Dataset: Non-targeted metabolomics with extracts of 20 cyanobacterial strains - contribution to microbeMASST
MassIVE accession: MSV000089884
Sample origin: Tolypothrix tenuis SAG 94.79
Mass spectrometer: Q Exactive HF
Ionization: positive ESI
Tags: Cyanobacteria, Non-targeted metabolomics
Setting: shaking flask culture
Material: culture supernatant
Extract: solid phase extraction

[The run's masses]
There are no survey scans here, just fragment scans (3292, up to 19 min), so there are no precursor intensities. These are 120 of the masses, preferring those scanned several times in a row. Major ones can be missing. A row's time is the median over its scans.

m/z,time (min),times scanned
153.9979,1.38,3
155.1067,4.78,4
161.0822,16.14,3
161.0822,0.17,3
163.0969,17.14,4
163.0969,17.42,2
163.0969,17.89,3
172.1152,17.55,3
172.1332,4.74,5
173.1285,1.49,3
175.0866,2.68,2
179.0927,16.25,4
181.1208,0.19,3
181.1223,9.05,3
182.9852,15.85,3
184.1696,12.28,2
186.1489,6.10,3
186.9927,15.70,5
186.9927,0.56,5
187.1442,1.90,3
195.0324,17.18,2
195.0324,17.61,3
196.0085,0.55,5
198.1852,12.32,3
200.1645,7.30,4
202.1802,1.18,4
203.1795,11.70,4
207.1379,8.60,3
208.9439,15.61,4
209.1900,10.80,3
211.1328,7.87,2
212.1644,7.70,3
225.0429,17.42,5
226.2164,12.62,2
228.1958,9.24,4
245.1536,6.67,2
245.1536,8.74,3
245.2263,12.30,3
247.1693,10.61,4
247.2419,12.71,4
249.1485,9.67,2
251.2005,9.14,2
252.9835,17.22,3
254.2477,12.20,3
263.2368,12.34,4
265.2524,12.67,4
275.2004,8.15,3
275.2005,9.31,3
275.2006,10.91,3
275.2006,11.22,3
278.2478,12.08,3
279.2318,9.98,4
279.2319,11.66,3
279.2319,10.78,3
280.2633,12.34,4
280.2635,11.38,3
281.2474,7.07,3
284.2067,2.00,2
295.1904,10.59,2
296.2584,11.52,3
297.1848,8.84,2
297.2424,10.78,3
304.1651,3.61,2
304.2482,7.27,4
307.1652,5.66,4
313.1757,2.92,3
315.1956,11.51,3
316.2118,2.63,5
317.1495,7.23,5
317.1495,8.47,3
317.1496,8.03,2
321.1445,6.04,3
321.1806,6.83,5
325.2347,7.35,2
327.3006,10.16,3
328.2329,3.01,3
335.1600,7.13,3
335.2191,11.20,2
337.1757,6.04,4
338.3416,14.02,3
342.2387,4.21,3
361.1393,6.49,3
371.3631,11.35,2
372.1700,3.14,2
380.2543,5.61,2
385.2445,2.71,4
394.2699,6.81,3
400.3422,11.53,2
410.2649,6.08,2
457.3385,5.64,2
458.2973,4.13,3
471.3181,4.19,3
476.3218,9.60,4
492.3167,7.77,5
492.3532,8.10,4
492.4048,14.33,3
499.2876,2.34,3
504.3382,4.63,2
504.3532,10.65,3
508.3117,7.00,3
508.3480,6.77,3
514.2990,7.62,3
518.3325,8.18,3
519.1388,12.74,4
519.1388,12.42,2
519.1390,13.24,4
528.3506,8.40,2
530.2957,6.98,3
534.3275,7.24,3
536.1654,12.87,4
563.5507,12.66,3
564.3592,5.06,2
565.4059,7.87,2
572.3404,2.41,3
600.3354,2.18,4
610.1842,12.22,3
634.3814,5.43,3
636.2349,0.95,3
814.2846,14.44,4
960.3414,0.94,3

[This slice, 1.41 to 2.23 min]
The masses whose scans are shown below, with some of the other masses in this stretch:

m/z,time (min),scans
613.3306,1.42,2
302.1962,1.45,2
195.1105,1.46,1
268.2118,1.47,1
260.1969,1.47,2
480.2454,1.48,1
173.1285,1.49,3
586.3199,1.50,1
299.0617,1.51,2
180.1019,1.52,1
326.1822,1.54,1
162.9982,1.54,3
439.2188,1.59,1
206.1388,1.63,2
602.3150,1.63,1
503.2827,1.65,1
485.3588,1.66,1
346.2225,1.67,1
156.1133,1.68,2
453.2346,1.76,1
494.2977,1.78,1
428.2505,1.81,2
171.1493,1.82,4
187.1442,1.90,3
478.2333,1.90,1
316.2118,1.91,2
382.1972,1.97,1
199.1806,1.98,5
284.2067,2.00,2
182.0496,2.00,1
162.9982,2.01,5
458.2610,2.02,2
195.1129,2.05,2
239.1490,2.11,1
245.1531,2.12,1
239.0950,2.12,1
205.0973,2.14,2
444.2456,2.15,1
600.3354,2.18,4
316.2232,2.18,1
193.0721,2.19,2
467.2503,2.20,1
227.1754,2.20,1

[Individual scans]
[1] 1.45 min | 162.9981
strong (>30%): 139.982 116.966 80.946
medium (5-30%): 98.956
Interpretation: Reads as inorganic or metal-containing ion. (p = 0.80)

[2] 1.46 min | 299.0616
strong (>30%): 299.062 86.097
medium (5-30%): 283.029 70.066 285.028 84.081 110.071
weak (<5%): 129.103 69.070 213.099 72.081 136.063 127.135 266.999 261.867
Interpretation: Fragments with one fitting formula: 110.071 C5H8N3+, 86.097 C5H12N+, 84.081 C5H10N+, 72.081 C4H10N+, 70.066 C4H8N+, 69.070 C5H9+. Possible markers: 86.097 (leucine or isoleucine immonium), 84.081 (lysine or pipecolate immonium), 70.066 (proline immonium).

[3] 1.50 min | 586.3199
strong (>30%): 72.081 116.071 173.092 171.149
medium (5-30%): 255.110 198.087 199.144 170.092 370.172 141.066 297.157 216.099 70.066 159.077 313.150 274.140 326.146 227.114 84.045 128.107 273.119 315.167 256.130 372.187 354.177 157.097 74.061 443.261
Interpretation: Ion formula probably C25H44N7O9+. The call may need more than this one scan. (p = 0.75).
Peak formulas, by exact mass: 70.066 = C4H8N+; 72.081 = C4H10N+; 74.061 = C3H8NO+; 84.045 = C4H6NO+; 116.071 = C5H10NO2+; 128.107 = C7H14NO+; 141.066 = C6H9N2O2+; 157.097 = C7H13N2O2+; 159.077 = C6H11N2O3+; 170.092 = C7H12N3O2+; 171.149 = C9H19N2O+; 173.092 = C7H13N2O3+; 198.087 = C8H12N3O3+; 199.144 = C10H19N2O2+; 216.099 = C8H14N3O4+; 227.114 = C9H15N4O3+; 255.110 = C10H15N4O4+; 256.130 = C11H18N3O4+; 274.140 = C11H20N3O5+; 297.157 = C13H21N4O4+; 315.167 = C13H23N4O5+; 326.146 = C12H24NO9+

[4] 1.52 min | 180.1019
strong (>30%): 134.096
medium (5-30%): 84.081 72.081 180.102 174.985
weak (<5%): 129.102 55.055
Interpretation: [M+H]+ of C10H13NO2, probably N-Methylphenylalanine, CNC(Cc1ccccc1)C(=O)O. (p = 0.78). Class: Carboxylic acids and derivatives.
Candidates for C10H13NO2 [M+H]+, with the chance of each: N-Methylphenylalanine, CNC(Cc1ccccc1)C(=O)O, p=78%; something else, p=22%
Peak formulas, by exact mass: 72.081 = C4H10N+; 84.081 = C5H10N+ (loss of C5H4O2); 134.096 = C9H12N+ (loss of CH2O2); 180.102 = C10H14NO2+ precursor

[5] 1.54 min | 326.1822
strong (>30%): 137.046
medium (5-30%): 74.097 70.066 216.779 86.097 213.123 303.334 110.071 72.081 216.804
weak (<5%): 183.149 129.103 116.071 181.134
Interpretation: Ion formula probably C14H24N5O4+. The call may need more than this one scan. (p = 0.82).
Peak formulas, by exact mass: 70.066 = C4H8N+; 72.081 = C4H10N+; 74.097 = C4H12N+; 86.097 = C5H12N+; 110.071 = C5H8N3+; 137.046 = C5H5N4O+; 183.149 = C10H19N2O+; 213.123 = C10H17N2O3+

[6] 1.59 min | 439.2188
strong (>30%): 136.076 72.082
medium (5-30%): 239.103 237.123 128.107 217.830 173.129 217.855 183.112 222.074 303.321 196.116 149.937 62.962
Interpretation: C20H31N4O7+; most likely C20H30N4O7 as [M+H]+. No structure assigned. (p = 0.98). Class: Polypeptides.
Candidates for C20H30N4O7 [M+H]+, with the chance of each: CC(C)C(N)C(=O)NC(C(=O)NC(Cc1ccc(O)cc1)C(=O)NCC(=O)O)C(C)O (in silico), p=14%; something else, p=86%
Peak formulas, by exact mass: 72.082 = C4H10N+; 128.107 = C7H14NO+; 136.076 = C8H10NO+; 173.129 = C8H17N2O2+; 183.112 = C9H15N2O2+; 239.103 = C11H15N2O4+

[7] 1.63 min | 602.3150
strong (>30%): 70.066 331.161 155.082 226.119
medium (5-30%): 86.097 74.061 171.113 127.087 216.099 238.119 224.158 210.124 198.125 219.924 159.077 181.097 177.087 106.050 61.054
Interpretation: Fragments with one fitting formula: 171.113 C8H15N2O2+, 155.082 C7H11N2O2+, 127.087 C6H11N2O+, 106.050 C3H8NO3+, 74.061 C3H8NO+.

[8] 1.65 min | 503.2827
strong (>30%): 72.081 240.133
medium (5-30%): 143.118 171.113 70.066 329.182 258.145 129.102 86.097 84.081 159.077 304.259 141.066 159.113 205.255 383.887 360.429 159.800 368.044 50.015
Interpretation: Fragments with one fitting formula: 171.113 C8H15N2O2+, 159.113 C7H15N2O2+, 159.077 C6H11N2O3+, 143.118 C7H15N2O+, 141.066 C6H9N2O2+, 129.102 C6H13N2O+, 84.081 C5H10N+, 70.066 C4H8N+.

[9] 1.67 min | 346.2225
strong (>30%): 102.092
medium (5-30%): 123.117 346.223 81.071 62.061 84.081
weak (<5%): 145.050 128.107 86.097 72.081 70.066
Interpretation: C17H32NO6+; most likely C17H31NO6 as [M+H]+. No structure assigned. (p = 0.99).
Candidates for C17H31NO6 [M+H]+, with the chance of each: CC1(C)CC(OC(=O)CCC(=O)OCCO)CC(C)(C)N1CCO (in silico), p=16%; CC1(C)CC(OCCOC(=O)CCC(=O)O)CC(C)(C)N1CCO (in silico), p=5%; something else, p=79%
Peak formulas, by exact mass: 62.061 = C2H8NO+; 81.071 = C6H9+; 84.081 = C5H10N+; 86.097 = C5H12N+; 102.092 = C5H12NO+; 123.117 = C9H15+; 128.107 = C7H14NO+; 145.050 = C6H9O4+; 346.223 = C17H32NO6+ precursor

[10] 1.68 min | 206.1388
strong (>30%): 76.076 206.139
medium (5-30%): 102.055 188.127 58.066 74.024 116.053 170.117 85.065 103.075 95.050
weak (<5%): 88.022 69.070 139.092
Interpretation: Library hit: Dexpanthenol; C9H19NO4; [M+H]+; OC(C(=O)NCCCO)C(C)(C)CO.
Peak formulas, by exact mass: 58.066 = C3H8N+; 69.070 = C5H9+; 74.024 = C2H4NO2+; 76.076 = C3H10NO+; 85.065 = C5H9O+; 95.050 = C6H7O+; 102.055 = C4H8NO2+ (*C(=O)NCCCO); 103.075 = C5H11O2+ (*C(O)C(C)(C)CO); 170.117 = C9H16NO2+ (loss of 2 H2O); 206.139 = C9H20NO4+ precursor

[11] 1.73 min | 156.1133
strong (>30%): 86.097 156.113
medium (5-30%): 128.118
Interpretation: C7H14N3O+; most likely C7H13N3O as [M+H]+. No structure assigned. (p = 0.84).
Peak formulas, by exact mass: 86.097 = C5H12N+ (loss of C2H2N2O); 128.118 = C6H14N3+ (loss of CO); 156.113 = C7H14N3O+ precursor

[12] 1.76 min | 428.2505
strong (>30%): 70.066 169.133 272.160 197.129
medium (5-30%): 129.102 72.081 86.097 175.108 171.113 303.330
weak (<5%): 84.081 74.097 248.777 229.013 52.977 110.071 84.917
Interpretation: C19H34N5O6+; most likely C19H33N5O6 as [M+H]+. No structure assigned. (p = 0.93). Class: Polypeptides.
Candidates for C19H33N5O6 [M+H]+, with the chance of each: CC(C)C(N)C(=O)NCC(=O)N1CCCC1C(=O)NC(C(=O)NCC(=O)O)C(C)C (in silico), p=15%; CC(C)C(N)C(=O)N1CCCC1C(=O)NCC(=O)NC(C(=O)NCC(=O)O)C(C)C, p=10%; something else, p=75%
Peak formulas, by exact mass: 70.066 = C4H8N+; 72.081 = C4H10N+; 74.097 = C4H12N+; 84.081 = C5H10N+; 86.097 = C5H12N+; 129.102 = C6H13N2O+; 169.133 = C9H17N2O+; 171.113 = C8H15N2O2+; 175.108 = C7H15N2O3+; 197.129 = C10H17N2O2+

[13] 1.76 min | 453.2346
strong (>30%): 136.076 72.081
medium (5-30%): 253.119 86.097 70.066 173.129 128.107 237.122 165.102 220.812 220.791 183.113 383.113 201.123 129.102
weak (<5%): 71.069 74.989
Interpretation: C21H33N4O7+; most likely C21H32N4O7 as [M+H]+. No structure assigned. (p = 0.94). Class: Polypeptides.
Candidates for C21H32N4O7 [M+H]+, with the chance of each: CC(C)CC(NC(=O)C(N)CO)C(=O)NC(Cc1ccc(O)cc1)C(=O)NC(C)C(=O)O, p=10%; CCC(C)C(NC(=O)C(N)CO)C(=O)NC(Cc1ccc(O)cc1)C(=O)NC(C)C(=O)O (in silico), p=3%; something else, p=87%
Peak formulas, by exact mass: 70.066 = C4H8N+; 72.081 = C4H10N+; 86.097 = C5H12N+; 128.107 = C7H14NO+; 129.102 = C6H13N2O+; 136.076 = C8H10NO+; 165.102 = C9H13N2O+; 173.129 = C8H17N2O2+; 183.113 = C9H15N2O2+; 253.119 = C12H17N2O4+

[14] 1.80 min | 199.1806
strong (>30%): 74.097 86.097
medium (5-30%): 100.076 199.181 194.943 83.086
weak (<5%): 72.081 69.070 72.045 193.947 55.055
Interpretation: C11H23N2O+; most likely C11H22N2O as [M+H]+. No structure assigned. (p = 0.92). Class: Organic carbonic acids and derivatives.
Candidates for C11H22N2O [M+H]+, with the chance of each: 3-cyclohexyl-1,1-diethylurea, CCN(CC)C(=O)NC1CCCCC1, p=20%; something else, p=80%
Peak formulas, by exact mass: 69.070 = C5H9+; 72.045 = C3H6NO+; 72.081 = C4H10N+; 74.097 = C4H12N+; 83.086 = C6H11+; 86.097 = C5H12N+; 100.076 = C5H10NO+ (loss of C6H13N); 199.181 = C11H23N2O+ precursor

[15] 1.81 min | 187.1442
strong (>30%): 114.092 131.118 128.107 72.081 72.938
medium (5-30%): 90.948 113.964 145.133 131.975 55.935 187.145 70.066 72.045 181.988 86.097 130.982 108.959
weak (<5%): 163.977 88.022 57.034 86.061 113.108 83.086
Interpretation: C9H19N2O2+; most likely C9H18N2O2 as [M+H]+. No structure assigned. (p = 0.94). Class: Carboxylic acids and derivatives.
Candidates for C9H18N2O2 [M+H]+, with the chance of each: N-(4-acetamidobutyl)propanamide, CCC(=O)NCCCCNC(C)=O (in silico), p=23%; something else, p=77%
Peak formulas, by exact mass: 70.066 = C4H8N+; 72.045 = C3H6NO+; 72.081 = C4H10N+; 86.097 = C5H12N+; 114.092 = C6H12NO+ (loss of C3H7NO); 128.107 = C7H14NO+ (loss of C2H5NO); 131.118 = C6H15N2O+ (loss of C3H4O); 145.133 = C7H17N2O+ (loss of C2H2O); 187.145 = C9H19N2O2+ precursor

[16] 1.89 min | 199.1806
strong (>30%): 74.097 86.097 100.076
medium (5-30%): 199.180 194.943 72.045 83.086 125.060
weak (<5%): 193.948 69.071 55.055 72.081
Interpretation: C11H23N2O+; most likely C11H22N2O as [M+H]+. No structure assigned. (p = 0.92). Class: Organic carbonic acids and derivatives.
Candidates for C11H22N2O [M+H]+, with the chance of each: 3-cyclohexyl-1,1-diethylurea, CCN(CC)C(=O)NC1CCCCC1, p=20%; something else, p=80%
Peak formulas, by exact mass: 72.045 = C3H6NO+; 74.097 = C4H12N+; 83.086 = C6H11+; 86.097 = C5H12N+; 100.076 = C5H10NO+ (loss of C6H13N); 199.180 = C11H23N2O+ precursor

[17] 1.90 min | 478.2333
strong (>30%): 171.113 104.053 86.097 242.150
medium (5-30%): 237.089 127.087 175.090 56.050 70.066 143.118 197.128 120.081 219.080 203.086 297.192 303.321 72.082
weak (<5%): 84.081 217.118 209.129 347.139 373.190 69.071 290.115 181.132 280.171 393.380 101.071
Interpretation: Fragments with one fitting formula: 171.113 C8H15N2O2+, 143.118 C7H15N2O+, 127.087 C6H11N2O+, 120.081 C8H10N+, 86.097 C5H12N+, 56.050 C3H6N+. Possible markers: 86.097 (leucine or isoleucine immonium).

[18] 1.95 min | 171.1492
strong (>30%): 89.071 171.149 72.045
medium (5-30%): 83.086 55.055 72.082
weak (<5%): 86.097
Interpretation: C9H19N2O+; most likely C9H18N2O as [M+H]+. No structure assigned. (p = 0.90).
Candidates for C9H18N2O [M+H]+, with the chance of each: 3-Cyclohexyl-1,1-dimethylurea, CN(C)C(=O)NC1CCCCC1, p=28%; something else, p=72%
Peak formulas, by exact mass: 55.055 = C4H7+; 72.045 = C3H6NO+ (loss of C6H13N); 72.082 = C4H10N+ (loss of C5H9NO); 83.086 = C6H11+ (loss of C3H8N2O); 89.071 = C3H9N2O+ (loss of C6H10); 171.149 = C9H19N2O+ precursor

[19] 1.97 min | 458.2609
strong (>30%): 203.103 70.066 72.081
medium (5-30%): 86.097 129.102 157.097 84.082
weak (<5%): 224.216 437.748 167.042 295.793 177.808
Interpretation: Tentatively CC(C)CC(NC(=O)C(C)NC(=O)C1CCCN1C(=O)C(N)CO)C(=O)NC(C)C(=O)O or a related isomer (C20H35N5O7, [M+H]+). (p = 0.50). Class: Polypeptides.
Peak formulas, by exact mass: 70.066 = C4H8N+; 72.081 = C4H10N+; 84.082 = C5H10N+; 86.097 = C5H12N+; 129.102 = C6H13N2O+; 157.097 = C7H13N2O2+; 203.103 = C8H15N2O4+

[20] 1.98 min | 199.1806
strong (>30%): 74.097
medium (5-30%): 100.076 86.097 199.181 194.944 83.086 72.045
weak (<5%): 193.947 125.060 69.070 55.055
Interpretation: C11H23N2O+; most likely C11H22N2O as [M+H]+. No structure assigned. (p = 0.93). Class: Organic carbonic acids and derivatives.
Candidates for C11H22N2O [M+H]+, with the chance of each: 3-cyclohexyl-1,1-diethylurea, CCN(CC)C(=O)NC1CCCCC1, p=20%; something else, p=80%
Peak formulas, by exact mass: 72.045 = C3H6NO+; 74.097 = C4H12N+; 83.086 = C6H11+; 86.097 = C5H12N+; 100.076 = C5H10NO+ (loss of C6H13N); 199.181 = C11H23N2O+ precursor

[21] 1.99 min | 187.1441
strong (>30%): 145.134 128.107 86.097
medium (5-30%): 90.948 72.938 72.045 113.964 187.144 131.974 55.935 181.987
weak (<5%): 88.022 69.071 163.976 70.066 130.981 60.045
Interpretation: Neutral formula C9H18N2O2 ([M+H]+); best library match N-(5-acetamidopentyl)acetamide, SMILES CC(=O)NCCCCCNC(C)=O. Belongs to Carboxylic acids and derivatives.
Peak formulas, by exact mass: 60.045 = C2H6NO+; 69.071 = C5H9+; 72.045 = C3H6NO+; 86.097 = C5H12N+; 128.107 = C7H14NO+ (*CCCCCNC(C)=O); 145.134 = C7H17N2O+ (loss of C2H2O); 187.144 = C9H19N2O2+ precursor

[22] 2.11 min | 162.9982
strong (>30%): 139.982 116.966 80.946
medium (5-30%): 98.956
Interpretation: Reads as inorganic or metal-containing ion. (p = 0.80)

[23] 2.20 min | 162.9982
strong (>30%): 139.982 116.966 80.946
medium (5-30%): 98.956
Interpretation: Reads as inorganic or metal-containing ion. (p = 0.80)

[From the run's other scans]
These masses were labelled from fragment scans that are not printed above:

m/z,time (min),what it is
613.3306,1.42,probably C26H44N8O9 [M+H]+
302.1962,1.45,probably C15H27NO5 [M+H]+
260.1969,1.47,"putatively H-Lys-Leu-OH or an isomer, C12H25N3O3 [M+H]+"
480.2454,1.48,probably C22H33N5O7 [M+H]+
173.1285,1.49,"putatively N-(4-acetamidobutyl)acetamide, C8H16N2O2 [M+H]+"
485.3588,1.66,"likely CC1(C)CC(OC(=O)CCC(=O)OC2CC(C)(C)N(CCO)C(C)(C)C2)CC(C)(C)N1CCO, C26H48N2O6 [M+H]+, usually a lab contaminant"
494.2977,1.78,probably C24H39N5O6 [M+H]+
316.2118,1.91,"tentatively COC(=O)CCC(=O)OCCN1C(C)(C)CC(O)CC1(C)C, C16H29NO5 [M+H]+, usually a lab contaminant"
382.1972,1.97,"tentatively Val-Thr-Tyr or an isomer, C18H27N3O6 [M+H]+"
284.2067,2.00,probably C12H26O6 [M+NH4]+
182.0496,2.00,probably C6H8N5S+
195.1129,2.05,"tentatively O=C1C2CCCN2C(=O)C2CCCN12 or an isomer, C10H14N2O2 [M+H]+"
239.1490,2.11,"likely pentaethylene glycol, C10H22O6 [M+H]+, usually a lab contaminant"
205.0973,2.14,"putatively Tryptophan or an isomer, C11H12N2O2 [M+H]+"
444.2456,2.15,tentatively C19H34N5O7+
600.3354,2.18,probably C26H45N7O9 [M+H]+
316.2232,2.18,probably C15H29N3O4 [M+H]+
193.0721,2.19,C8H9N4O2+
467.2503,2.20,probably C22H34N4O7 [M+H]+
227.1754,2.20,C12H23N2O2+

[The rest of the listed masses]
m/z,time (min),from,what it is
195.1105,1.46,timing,probably [M+Na]+ of the molecule that gives 173.1285 (putatively N-(4-acetamidobutyl)acetamide)
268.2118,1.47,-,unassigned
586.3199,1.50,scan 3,tentatively C25H44N7O9+
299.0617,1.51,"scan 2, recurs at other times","unassigned (perhaps background, or a peak's tail)"
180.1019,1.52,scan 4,"likely N-Methylphenylalanine, C10H13NO2 [M+H]+"
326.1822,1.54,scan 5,tentatively C14H24N5O4+
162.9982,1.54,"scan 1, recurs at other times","probably an inorganic or metal-containing ion (perhaps background, or a peak's tail)"
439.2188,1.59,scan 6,probably C20H30N4O7 [M+H]+
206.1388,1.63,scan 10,"putatively Dexpanthenol, C9H19NO4 [M+H]+"
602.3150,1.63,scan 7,unassigned
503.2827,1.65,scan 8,unassigned
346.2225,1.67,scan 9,probably C17H31NO6 [M+H]+
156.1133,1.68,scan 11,probably C7H13N3O [M+H]+
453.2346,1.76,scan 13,probably C21H32N4O7 [M+H]+
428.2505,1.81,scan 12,probably C19H33N5O6 [M+H]+
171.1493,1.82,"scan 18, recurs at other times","probably C9H18N2O [M+H]+ (perhaps background, or a peak's tail)"
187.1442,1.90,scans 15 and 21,"putatively N-(5-acetamidopentyl)acetamide, C9H18N2O2 [M+H]+"
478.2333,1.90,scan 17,unassigned
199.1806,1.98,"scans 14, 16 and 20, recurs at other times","probably C11H22N2O [M+H]+ (perhaps background, or a peak's tail)"
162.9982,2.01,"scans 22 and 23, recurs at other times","probably an inorganic or metal-containing ion (perhaps background, or a peak's tail)"
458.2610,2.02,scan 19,"tentatively CC(C)CC(NC(=O)C(C)NC(=O)C1CCCN1C(=O)C(N)CO)C(=O)NC(C)C(=O)O or an isomer, C20H35N5O7 [M+H]+"
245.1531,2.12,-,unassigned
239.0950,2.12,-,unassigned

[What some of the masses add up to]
- At 1.49 min, 2 masses probably come from one molecule, putatively N-(4-acetamidobutyl)acetamide (C8H16N2O2): 173.1285 [M+H]+ and 195.1105 [M+Na]+.